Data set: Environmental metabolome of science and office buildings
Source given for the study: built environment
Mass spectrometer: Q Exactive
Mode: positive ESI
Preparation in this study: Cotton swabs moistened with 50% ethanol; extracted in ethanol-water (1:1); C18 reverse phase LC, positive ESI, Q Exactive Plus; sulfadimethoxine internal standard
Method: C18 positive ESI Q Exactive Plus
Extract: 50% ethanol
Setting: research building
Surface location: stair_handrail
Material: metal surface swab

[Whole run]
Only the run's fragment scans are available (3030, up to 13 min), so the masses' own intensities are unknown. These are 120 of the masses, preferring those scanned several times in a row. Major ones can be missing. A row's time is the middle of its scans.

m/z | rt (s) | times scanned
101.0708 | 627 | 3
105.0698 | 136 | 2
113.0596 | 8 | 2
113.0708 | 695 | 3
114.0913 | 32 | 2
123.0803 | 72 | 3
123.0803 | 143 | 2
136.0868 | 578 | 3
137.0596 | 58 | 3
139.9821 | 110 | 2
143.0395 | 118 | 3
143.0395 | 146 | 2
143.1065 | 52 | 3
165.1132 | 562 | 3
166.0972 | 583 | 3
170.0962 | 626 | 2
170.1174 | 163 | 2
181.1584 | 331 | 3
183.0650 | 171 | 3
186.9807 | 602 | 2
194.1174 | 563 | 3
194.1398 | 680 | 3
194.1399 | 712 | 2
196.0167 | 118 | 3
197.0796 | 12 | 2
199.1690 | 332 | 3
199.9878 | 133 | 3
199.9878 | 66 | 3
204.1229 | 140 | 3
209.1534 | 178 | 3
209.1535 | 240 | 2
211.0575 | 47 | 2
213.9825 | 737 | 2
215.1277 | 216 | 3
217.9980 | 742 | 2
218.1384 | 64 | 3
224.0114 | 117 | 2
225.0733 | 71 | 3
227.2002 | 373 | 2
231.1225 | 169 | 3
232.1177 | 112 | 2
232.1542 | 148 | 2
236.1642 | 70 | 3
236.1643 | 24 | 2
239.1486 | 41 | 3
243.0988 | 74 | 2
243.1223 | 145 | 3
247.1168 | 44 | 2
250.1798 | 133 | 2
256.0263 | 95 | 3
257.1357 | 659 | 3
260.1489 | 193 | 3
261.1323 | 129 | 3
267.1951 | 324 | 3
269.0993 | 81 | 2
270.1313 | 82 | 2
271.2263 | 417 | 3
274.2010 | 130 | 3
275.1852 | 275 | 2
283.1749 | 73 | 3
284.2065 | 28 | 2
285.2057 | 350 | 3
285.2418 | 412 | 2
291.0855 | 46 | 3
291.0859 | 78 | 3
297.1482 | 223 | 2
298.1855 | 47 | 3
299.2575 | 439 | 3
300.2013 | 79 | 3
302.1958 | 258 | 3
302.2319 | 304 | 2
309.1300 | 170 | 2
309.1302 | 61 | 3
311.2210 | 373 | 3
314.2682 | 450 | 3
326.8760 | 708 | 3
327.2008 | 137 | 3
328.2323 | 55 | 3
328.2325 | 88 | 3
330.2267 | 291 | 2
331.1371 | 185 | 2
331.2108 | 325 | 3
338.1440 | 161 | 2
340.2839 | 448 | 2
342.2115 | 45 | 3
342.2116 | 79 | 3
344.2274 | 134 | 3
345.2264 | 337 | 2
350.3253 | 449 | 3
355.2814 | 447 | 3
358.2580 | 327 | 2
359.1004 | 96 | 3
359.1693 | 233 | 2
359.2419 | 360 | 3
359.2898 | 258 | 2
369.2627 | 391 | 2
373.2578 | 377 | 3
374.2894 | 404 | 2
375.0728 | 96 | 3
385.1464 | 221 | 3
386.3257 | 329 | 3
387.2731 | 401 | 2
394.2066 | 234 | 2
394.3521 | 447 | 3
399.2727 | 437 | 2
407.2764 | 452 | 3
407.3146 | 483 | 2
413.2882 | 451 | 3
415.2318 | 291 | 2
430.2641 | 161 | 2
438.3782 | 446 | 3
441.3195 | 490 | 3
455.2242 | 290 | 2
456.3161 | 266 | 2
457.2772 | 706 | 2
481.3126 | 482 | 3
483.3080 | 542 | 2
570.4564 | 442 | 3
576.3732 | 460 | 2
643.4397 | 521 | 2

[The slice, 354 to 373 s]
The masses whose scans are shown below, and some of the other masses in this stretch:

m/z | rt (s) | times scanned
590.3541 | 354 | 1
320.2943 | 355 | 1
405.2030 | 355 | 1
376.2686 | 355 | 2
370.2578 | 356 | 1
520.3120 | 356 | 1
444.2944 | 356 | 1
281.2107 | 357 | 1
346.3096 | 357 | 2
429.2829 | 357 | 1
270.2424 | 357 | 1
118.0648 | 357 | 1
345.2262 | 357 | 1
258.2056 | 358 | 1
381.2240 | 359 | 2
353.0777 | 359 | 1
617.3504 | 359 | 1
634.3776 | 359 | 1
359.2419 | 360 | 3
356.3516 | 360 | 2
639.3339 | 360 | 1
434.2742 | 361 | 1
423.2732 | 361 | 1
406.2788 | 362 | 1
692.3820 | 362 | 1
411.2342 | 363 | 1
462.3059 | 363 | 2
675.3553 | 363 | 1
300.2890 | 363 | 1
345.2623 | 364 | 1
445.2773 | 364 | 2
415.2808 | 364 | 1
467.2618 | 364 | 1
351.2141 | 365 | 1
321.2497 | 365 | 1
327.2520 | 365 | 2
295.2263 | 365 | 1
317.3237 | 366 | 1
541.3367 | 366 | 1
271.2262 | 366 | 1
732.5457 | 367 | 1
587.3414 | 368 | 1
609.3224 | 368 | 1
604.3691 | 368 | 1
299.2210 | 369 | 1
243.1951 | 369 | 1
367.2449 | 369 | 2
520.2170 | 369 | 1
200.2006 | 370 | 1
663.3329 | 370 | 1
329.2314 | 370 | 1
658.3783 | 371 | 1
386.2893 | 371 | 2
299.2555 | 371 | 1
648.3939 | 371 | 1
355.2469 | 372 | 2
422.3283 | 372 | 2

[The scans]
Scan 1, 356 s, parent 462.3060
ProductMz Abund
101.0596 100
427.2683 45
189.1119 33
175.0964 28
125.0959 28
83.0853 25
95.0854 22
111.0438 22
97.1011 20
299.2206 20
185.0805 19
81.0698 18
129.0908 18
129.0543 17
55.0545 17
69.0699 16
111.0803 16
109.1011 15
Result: Precursor loses H2O + NH3 to 427.2683. Ranked ion formulas (unconfirmed): C23H44NO8+, score 0.78. Top candidate: [M+NH4]+ of C23H40O8. Under C23H44NO8+: fragments: 427.2683 C23H39O7+, 299.2206 C17H31O4+, 189.1119 C9H17O4+, 185.0805 C9H13O4+, 175.0964 C8H15O4+, 129.0908 C7H13O2+, 129.0543 C6H9O3+, 125.0959 C8H13O+, 111.0803 C7H11O+, 111.0438 C6H7O2+, 109.1011 C8H13+, 101.0596 C5H9O2+, 97.1011 C7H13+, 95.0854 C7H11+, 83.0853 C6H11+, 81.0698 C6H9+, 69.0699 C5H9+, 55.0545 C4H7+. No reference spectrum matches.

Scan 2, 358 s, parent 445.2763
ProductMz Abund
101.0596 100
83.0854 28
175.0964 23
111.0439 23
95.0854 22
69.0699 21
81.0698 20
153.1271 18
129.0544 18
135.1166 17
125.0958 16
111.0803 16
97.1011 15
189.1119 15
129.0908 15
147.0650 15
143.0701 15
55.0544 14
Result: By mass alone: 153.1271 C10H17O+, 147.0650 C6H11O4+, 143.0701 C7H11O3+, 135.1166 C10H15+, 129.0908 C7H13O2+, 129.0544 C6H9O3+, 125.0958 C8H13O+, 111.0803 C7H11O+, 111.0439 C6H7O2+, 101.0596 C5H9O2+, 97.1011 C7H13+, 95.0854 C7H11+, 83.0854 C6H11+, 81.0698 C6H9+, 69.0699 C5H9+, 55.0544 C4H7+. No confident formula. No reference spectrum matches.

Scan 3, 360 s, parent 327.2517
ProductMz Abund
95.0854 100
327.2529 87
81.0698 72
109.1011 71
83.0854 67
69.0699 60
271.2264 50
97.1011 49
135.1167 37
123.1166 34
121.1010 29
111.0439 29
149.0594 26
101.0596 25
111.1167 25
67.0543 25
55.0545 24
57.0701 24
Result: Composition C19H35O4+; not identified further.
Assigned peaks: m/z 55.0545 C4H7+; m/z 57.0701 C4H9+; m/z 67.0543 C5H7+; m/z 69.0699 C5H9+; m/z 81.0698 C6H9+; m/z 83.0854 C6H11+; m/z 95.0854 C7H11+; m/z 97.1011 C7H13+; m/z 101.0596 C5H9O2+; m/z 109.1011 C8H13+; m/z 111.0439 C6H7O2+; m/z 111.1167 C8H15+; m/z 121.1010 C9H13+; m/z 123.1166 C9H15+; m/z 135.1167 C10H15+; m/z 149.0594 C9H9O2+; m/z 271.2264 C16H31O3+ (loss of C3H4O); m/z 327.2529 precursor

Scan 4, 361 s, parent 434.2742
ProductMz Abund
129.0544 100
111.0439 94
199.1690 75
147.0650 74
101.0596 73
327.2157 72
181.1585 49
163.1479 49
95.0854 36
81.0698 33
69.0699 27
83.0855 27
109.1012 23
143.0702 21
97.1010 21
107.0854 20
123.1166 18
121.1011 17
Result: Likely formula C21H36O8 ([M+NH4]+, ion C21H40NO8+).
Assigned peaks: m/z 69.0699 C5H9+; m/z 81.0698 C6H9+; m/z 83.0855 C6H11+; m/z 95.0854 C7H11+; m/z 97.1010 C7H13+; m/z 101.0596 C5H9O2+; m/z 107.0854 C8H11+; m/z 109.1012 C8H13+; m/z 111.0439 C6H7O2+; m/z 121.1011 C9H13+; m/z 123.1166 C9H15+; m/z 129.0544 C6H9O3+; m/z 143.0702 C7H11O3+; m/z 147.0650 C6H11O4+; m/z 163.1479 C12H19+; m/z 181.1585 C12H21O+; m/z 199.1690 C12H23O2+; m/z 327.2157 C18H31O5+

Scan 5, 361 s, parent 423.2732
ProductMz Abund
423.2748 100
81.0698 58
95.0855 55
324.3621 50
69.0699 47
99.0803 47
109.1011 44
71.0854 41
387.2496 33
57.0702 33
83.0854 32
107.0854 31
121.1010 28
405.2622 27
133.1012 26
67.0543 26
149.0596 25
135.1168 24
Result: Best ion formula, uncertain: C24H39O6+.
Assigned peaks: m/z 57.0702 C4H9+; m/z 67.0543 C5H7+; m/z 69.0699 C5H9+; m/z 71.0854 C5H11+; m/z 81.0698 C6H9+; m/z 83.0854 C6H11+; m/z 95.0855 C7H11+; m/z 99.0803 C6H11O+; m/z 107.0854 C8H11+; m/z 109.1011 C8H13+; m/z 121.1010 C9H13+; m/z 133.1012 C10H13+; m/z 135.1168 C10H15+; m/z 149.0596 C9H9O2+; m/z 405.2622 C24H37O5+ (loss of H2O); m/z 423.2748 precursor

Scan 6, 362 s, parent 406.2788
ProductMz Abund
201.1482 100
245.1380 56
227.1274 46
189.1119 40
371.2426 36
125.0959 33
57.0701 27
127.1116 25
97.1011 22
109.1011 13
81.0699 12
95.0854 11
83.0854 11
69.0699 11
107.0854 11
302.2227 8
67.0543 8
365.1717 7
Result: Best ion formula, uncertain: C20H40NO7+.
Assigned peaks: m/z 57.0701 C4H9+; m/z 67.0543 C5H7+; m/z 69.0699 C5H9+; m/z 81.0699 C6H9+; m/z 83.0854 C6H11+; m/z 95.0854 C7H11+; m/z 97.1011 C7H13+; m/z 107.0854 C8H11+; m/z 109.1011 C8H13+; m/z 125.0959 C8H13O+; m/z 127.1116 C8H15O+; m/z 189.1119 C9H17O4+; m/z 201.1482 C11H21O3+; m/z 245.1380 C12H21O5+; m/z 371.2426 C20H35O6+ (loss of H2O + NH3)

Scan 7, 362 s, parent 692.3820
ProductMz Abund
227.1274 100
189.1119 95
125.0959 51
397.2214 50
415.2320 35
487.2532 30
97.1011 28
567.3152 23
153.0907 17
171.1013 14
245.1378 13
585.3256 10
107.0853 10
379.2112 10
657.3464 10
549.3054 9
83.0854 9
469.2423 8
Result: Likely formula C33H54O14 ([M+NH4]+, ion C33H58NO14+).
Assigned peaks: m/z 83.0854 C6H11+; m/z 97.1011 C7H13+; m/z 107.0853 C8H11+; m/z 125.0959 C8H13O+; m/z 153.0907 C9H13O2+; m/z 171.1013 C9H15O3+; m/z 189.1119 C9H17O4+; m/z 227.1274 C12H19O4+; m/z 245.1378 C12H21O5+; m/z 379.2112 C21H31O6+; m/z 397.2214 C21H33O7+; m/z 415.2320 C21H35O8+; m/z 469.2423 C24H37O9+; m/z 487.2532 C24H39O10+; m/z 549.3054 C30H45O9+; m/z 567.3152 C30H47O10+; m/z 585.3256 C30H49O11+; m/z 657.3464 C33H53O13+ (loss of H2O + NH3)

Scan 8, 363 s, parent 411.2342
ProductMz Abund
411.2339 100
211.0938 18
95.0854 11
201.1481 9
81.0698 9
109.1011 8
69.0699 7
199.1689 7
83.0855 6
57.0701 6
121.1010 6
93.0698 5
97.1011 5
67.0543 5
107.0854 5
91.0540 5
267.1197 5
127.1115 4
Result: Best ion formula, uncertain: C20H36NaO7+.
Assigned peaks: m/z 57.0701 C4H9+; m/z 67.0543 C5H7+; m/z 69.0699 C5H9+; m/z 81.0698 C6H9+; m/z 83.0855 C6H11+; m/z 91.0540 C7H7+; m/z 93.0698 C7H9+; m/z 95.0854 C7H11+; m/z 97.1011 C7H13+; m/z 107.0854 C8H11+; m/z 109.1011 C8H13+; m/z 121.1010 C9H13+; m/z 127.1115 C8H15O+; m/z 199.1689 C12H23O2+; m/z 201.1481 C11H21O3+; m/z 211.0938 C9H16NaO4+; m/z 267.1197 C12H20NaO5+; m/z 411.2339 precursor

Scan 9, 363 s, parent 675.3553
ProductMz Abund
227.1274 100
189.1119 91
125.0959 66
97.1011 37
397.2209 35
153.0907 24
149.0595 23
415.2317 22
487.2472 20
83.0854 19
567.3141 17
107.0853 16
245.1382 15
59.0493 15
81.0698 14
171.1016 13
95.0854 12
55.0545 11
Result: Appears at about the same time as scan 7, and together they fit one molecule, C33H54O14, as [M+NH4]+ there and [M+H]+ here. Without that clue: By mass alone: 171.1016 C9H15O3+, 125.0959 C8H13O+, 107.0853 C8H11+, 97.1011 C7H13+, 95.0854 C7H11+, 83.0854 C6H11+, 81.0698 C6H9+, 59.0493 C3H7O+, 55.0545 C4H7+. Ranked ion formulas (unconfirmed): C33H55O14+, score 0.43; C31H56NaO14+, score 0.15. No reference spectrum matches.

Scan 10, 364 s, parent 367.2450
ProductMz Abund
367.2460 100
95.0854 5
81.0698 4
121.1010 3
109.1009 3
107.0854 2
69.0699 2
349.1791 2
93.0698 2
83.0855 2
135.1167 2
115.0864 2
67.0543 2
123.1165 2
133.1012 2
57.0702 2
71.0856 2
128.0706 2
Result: By mass alone: 135.1167 C10H15+, 133.1012 C10H13+, 128.0706 C6H10NO2+, 123.1165 C9H15+, 121.1010 C9H13+, 115.0864 C5H11N2O+, 109.1009 C8H13+, 107.0854 C8H11+, 95.0854 C7H11+, 93.0698 C7H9+, 83.0855 C6H11+, 81.0698 C6H9+, 71.0856 C5H11+, 69.0699 C5H9+, 67.0543 C5H7+, 57.0702 C4H9+. Ranked ion formulas (unconfirmed): C17H31N6O3+, score 0.16. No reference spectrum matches.

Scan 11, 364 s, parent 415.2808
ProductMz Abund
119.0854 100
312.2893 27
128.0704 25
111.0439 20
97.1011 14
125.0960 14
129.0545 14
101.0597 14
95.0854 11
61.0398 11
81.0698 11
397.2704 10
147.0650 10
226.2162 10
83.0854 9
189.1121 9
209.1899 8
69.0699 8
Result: Best ion formula, uncertain: C24H40NaO4+. The call may need more than this one scan.
Assigned peaks: m/z 69.0699 C5H9+; m/z 81.0698 C6H9+; m/z 83.0854 C6H11+; m/z 95.0854 C7H11+; m/z 97.1011 C7H13+; m/z 101.0597 C5H9O2+; m/z 111.0439 C6H7O2+; m/z 119.0854 C9H11+; m/z 125.0960 C8H13O+; m/z 129.0545 C6H9O3+; m/z 147.0650 C6H11O4+; m/z 189.1121 C9H17O4+; m/z 209.1899 C14H25O+; m/z 397.2704 C24H38NaO3+ (loss of H2O)

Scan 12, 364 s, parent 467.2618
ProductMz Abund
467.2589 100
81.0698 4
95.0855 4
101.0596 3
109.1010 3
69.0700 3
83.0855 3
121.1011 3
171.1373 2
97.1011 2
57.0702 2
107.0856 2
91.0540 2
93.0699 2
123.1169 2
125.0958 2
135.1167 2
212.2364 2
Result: By mass alone: 135.1167 C10H15+, 125.0958 C8H13O+, 123.1169 C9H15+, 121.1011 C9H13+, 109.1010 C8H13+, 107.0856 C8H11+, 101.0596 C5H9O2+, 97.1011 C7H13+, 95.0855 C7H11+, 93.0699 C7H9+, 91.0540 C7H7+, 83.0855 C6H11+, 81.0698 C6H9+, 69.0700 C5H9+, 57.0702 C4H9+. Possible markers: 91.0540 (benzyl or tropylium). Ranked ion formulas (unconfirmed): C25H39O8+, score 0.15. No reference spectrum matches.

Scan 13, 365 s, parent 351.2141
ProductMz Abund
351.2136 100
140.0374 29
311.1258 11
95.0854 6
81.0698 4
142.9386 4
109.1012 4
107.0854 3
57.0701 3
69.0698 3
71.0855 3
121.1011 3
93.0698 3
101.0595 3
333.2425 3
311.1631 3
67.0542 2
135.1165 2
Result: Likely formula C18H32O5 ([M+Na]+, ion C18H32NaO5+).

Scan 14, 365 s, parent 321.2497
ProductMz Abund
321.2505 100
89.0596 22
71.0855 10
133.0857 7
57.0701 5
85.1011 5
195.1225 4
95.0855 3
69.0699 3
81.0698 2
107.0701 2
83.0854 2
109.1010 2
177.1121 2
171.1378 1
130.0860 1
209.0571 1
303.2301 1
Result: By mass alone: 171.1378 C10H19O2+, 130.0860 C6H12NO2+, 109.1010 C8H13+, 107.0701 C4H11O3+, 95.0855 C7H11+, 89.0596 C4H9O2+, 85.1011 C6H13+, 83.0854 C6H11+, 81.0698 C6H9+, 71.0855 C5H11+, 69.0699 C5H9+, 57.0701 C4H9+. Possible markers: 89.0596 (polyethylene glycol unit). No confident formula. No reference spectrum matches.

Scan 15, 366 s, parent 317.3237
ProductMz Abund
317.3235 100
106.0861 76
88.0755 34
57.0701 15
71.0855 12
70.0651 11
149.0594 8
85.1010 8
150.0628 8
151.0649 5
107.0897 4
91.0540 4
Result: By mass alone: 106.0861 C4H12NO2+, 91.0540 C7H7+, 88.0755 C4H10NO+, 85.1010 C6H13+, 71.0855 C5H11+, 70.0651 C4H8N+, 57.0701 C4H9+. No confident formula. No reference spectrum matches.

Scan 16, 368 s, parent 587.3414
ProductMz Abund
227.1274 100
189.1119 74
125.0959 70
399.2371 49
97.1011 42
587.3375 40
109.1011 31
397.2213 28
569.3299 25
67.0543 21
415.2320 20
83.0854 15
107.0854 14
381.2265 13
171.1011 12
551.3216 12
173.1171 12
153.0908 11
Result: Best ion formula, uncertain: C30H51O11+.
Assigned peaks: m/z 67.0543 C5H7+; m/z 83.0854 C6H11+; m/z 97.1011 C7H13+; m/z 107.0854 C8H11+; m/z 109.1011 C8H13+; m/z 125.0959 C8H13O+; m/z 153.0908 C9H13O2+; m/z 171.1011 C9H15O3+; m/z 173.1171 C9H17O3+; m/z 189.1119 C9H17O4+; m/z 227.1274 C12H19O4+; m/z 381.2265 C21H33O6+; m/z 397.2213 C21H33O7+; m/z 399.2371 C21H35O7+; m/z 415.2320 C21H35O8+; m/z 551.3216 C30H47O9+ (loss of 2 H2O); m/z 569.3299 C30H49O10+ (loss of H2O); m/z 587.3375 precursor

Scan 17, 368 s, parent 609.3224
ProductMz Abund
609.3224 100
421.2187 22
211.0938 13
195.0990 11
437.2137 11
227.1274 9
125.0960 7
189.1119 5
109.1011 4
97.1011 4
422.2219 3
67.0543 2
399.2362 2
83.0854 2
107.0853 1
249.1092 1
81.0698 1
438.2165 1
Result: Best ion formula, uncertain: C30H50NaO11+.
Assigned peaks: m/z 67.0543 C5H7+; m/z 81.0698 C6H9+; m/z 83.0854 C6H11+; m/z 97.1011 C7H13+; m/z 107.0853 C8H11+; m/z 109.1011 C8H13+; m/z 125.0960 C8H13O+; m/z 189.1119 C9H17O4+; m/z 195.0990 C9H16NaO3+; m/z 211.0938 C9H16NaO4+; m/z 227.1274 C12H19O4+; m/z 249.1092 C12H18NaO4+; m/z 421.2187 C21H34NaO7+; m/z 437.2137 C21H34NaO8+; m/z 609.3224 precursor

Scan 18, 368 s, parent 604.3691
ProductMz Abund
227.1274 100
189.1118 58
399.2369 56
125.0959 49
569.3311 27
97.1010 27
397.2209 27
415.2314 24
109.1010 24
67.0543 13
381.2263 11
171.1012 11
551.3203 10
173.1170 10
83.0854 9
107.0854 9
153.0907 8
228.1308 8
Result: Best ion formula, uncertain: C30H54NO11+.
Assigned peaks: m/z 67.0543 C5H7+; m/z 83.0854 C6H11+; m/z 97.1010 C7H13+; m/z 107.0854 C8H11+; m/z 109.1010 C8H13+; m/z 125.0959 C8H13O+; m/z 153.0907 C9H13O2+; m/z 171.1012 C9H15O3+; m/z 173.1170 C9H17O3+; m/z 189.1118 C9H17O4+; m/z 227.1274 C12H19O4+; m/z 381.2263 C21H33O6+; m/z 397.2209 C21H33O7+; m/z 399.2369 C21H35O7+; m/z 415.2314 C21H35O8+; m/z 551.3203 C30H47O9+ (loss of 2 H2O + NH3); m/z 569.3311 C30H49O10+ (loss of H2O + NH3)

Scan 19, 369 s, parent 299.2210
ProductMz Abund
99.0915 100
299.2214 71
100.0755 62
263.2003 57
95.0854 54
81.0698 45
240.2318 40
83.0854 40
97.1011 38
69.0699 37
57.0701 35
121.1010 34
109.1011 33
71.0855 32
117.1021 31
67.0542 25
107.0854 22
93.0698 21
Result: Best ion formula, uncertain: C17H31O4+. This ion alone may not settle the call.
Assigned peaks: m/z 57.0701 C4H9+; m/z 67.0542 C5H7+; m/z 69.0699 C5H9+; m/z 71.0855 C5H11+; m/z 81.0698 C6H9+; m/z 83.0854 C6H11+; m/z 93.0698 C7H9+; m/z 95.0854 C7H11+; m/z 97.1011 C7H13+; m/z 107.0854 C8H11+; m/z 109.1011 C8H13+; m/z 121.1010 C9H13+; m/z 263.2003 C17H27O2+ (loss of 2 H2O); m/z 299.2214 precursor

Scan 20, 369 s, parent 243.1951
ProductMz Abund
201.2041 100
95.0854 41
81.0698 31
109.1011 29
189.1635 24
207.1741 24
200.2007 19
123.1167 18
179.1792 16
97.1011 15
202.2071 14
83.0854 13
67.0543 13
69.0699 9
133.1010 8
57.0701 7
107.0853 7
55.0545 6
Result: Likely formula C14H26O3 ([M+H]+, ion C14H27O3+).
Assigned peaks: m/z 55.0545 C4H7+; m/z 57.0701 C4H9+; m/z 67.0543 C5H7+; m/z 69.0699 C5H9+; m/z 81.0698 C6H9+; m/z 83.0854 C6H11+; m/z 95.0854 C7H11+; m/z 97.1011 C7H13+; m/z 107.0853 C8H11+; m/z 109.1011 C8H13+; m/z 123.1167 C9H15+; m/z 133.1010 C10H13+; m/z 179.1792 C13H23+ (loss of CH2O2 + H2O); m/z 189.1635 C14H21+ (loss of 3 H2O); m/z 207.1741 C14H23O+ (loss of 2 H2O)

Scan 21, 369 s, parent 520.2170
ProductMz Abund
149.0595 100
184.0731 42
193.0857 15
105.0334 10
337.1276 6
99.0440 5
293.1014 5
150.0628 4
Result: Ranked ion formulas (unconfirmed): C26H34NO10+, score 0.80. Top candidate: [M+NH4]+ of C26H30O10. Under C26H34NO10+: peaks explained: 337.1276 C17H21O7+, 293.1014 C15H17O6+, 193.0857 C11H13O3+, 149.0595 C9H9O2+, 105.0334 C7H5O+, 99.0440 C5H7O2+. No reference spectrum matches.

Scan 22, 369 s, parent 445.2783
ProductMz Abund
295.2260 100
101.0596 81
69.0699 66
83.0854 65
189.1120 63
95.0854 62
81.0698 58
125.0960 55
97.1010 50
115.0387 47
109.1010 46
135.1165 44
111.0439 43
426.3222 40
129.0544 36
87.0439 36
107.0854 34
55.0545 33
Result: By mass alone: 135.1165 C10H15+, 129.0544 C6H9O3+, 125.0960 C8H13O+, 115.0387 C5H7O3+, 111.0439 C6H7O2+, 109.1010 C8H13+, 107.0854 C8H11+, 101.0596 C5H9O2+, 97.1010 C7H13+, 95.0854 C7H11+, 87.0439 C4H7O2+, 83.0854 C6H11+, 81.0698 C6H9+, 69.0699 C5H9+, 55.0545 C4H7+. No confident formula. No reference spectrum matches.

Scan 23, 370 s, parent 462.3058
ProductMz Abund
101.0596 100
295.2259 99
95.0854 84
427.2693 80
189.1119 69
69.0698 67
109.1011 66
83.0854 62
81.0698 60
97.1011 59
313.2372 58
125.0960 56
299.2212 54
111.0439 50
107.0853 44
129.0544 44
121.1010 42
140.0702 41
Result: Precursor loses H2O + NH3 to 427.2693. Ranked ion formulas (unconfirmed): C23H44NO8+, score 0.83. Top candidate: [M+NH4]+ of C23H40O8. Under C23H44NO8+: fragments: 427.2693 C23H39O7+, 313.2372 C18H33O4+, 299.2212 C17H31O4+, 295.2259 C18H31O3+, 189.1119 C9H17O4+, 129.0544 C6H9O3+, 125.0960 C8H13O+, 121.1010 C9H13+, 111.0439 C6H7O2+, 109.1011 C8H13+, 107.0853 C8H11+, 101.0596 C5H9O2+, 97.1011 C7H13+, 95.0854 C7H11+, 83.0854 C6H11+, 81.0698 C6H9+, 69.0698 C5H9+. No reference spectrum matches.

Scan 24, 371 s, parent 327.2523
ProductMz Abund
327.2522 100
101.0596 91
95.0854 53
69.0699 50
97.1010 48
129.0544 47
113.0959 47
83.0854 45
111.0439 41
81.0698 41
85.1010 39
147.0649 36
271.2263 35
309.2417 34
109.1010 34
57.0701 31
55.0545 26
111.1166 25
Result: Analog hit: FA 18:1 | [M+H]+ | delta +43.9898 | +CO2. Formula C19H34O4, [M+H]+. The link is tentative.
Assigned peaks: m/z 55.0545 C4H7+; m/z 57.0701 C4H9+; m/z 69.0699 C5H9+; m/z 81.0698 C6H9+; m/z 83.0854 C6H11+; m/z 85.1010 C6H13+; m/z 95.0854 C7H11+; m/z 97.1010 C7H13+; m/z 101.0596 C5H9O2+; m/z 109.1010 C8H13+; m/z 111.0439 C6H7O2+; m/z 111.1166 C8H15+; m/z 113.0959 C7H13O+; m/z 129.0544 C6H9O3+; m/z 309.2417 C19H33O3+ (loss of H2O); m/z 327.2522 precursor

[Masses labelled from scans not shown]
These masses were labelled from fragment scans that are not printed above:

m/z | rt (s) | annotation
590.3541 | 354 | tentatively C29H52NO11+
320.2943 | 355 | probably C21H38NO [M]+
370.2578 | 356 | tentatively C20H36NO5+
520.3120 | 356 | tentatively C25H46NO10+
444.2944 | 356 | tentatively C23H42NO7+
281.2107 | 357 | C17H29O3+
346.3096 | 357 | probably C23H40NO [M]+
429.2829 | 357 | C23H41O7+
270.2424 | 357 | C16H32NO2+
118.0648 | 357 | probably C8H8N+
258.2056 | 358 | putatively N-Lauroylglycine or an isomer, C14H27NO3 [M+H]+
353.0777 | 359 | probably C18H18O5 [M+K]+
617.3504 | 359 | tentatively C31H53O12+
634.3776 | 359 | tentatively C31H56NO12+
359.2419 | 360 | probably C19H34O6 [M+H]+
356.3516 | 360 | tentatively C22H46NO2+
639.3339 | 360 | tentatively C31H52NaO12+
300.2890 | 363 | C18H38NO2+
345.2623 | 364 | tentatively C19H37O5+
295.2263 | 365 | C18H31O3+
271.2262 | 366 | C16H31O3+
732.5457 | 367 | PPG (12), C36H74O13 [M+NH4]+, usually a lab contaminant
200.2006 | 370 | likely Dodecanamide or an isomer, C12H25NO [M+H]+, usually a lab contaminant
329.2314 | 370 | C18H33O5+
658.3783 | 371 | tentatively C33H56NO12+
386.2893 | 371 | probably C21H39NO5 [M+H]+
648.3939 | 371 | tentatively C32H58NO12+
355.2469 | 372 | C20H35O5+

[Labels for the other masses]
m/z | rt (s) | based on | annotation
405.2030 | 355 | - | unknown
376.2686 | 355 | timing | probably [M+NH4]+ of the molecule that gives 359.2419 (C19H34O6)
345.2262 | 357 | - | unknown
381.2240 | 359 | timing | probably [M+Na]+ of the molecule that gives 359.2419 (C19H34O6)
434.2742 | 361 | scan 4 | probably C21H36O8 [M+NH4]+
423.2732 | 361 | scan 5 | tentatively C24H39O6+
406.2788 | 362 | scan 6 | tentatively C20H40NO7+
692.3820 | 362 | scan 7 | probably C33H54O14 [M+NH4]+
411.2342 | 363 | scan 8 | tentatively C20H36NaO7+
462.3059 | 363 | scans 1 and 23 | unknown
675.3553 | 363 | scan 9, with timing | probably [M+H]+ of the molecule that gives 692.3820 (C33H54O14)
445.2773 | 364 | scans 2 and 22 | unknown
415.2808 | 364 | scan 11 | tentatively C24H40NaO4+
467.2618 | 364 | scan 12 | unknown
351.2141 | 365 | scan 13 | probably C18H32O5 [M+Na]+
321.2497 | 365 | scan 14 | unknown
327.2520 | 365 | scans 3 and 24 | probably C19H34O4 [M+H]+
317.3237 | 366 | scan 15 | unknown
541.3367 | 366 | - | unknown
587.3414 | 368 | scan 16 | tentatively C30H51O11+
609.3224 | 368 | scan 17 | tentatively C30H50NaO11+
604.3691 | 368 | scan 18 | tentatively C30H54NO11+
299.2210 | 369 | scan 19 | tentatively C17H31O4+
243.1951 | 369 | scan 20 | probably C14H26O3 [M+H]+
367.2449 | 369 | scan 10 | unknown
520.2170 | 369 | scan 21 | unknown
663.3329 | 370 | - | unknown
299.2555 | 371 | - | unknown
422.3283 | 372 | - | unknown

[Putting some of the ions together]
- At 360 s, 3 masses probably come from one molecule, C19H34O6: 359.2419 [M+H]+, 381.2240 [M+Na]+ and 376.2686 [M+NH4]+.
- At 362 s, 2 masses probably come from one molecule, C33H54O14: 692.3820 [M+NH4]+ and 675.3553 [M+H]+.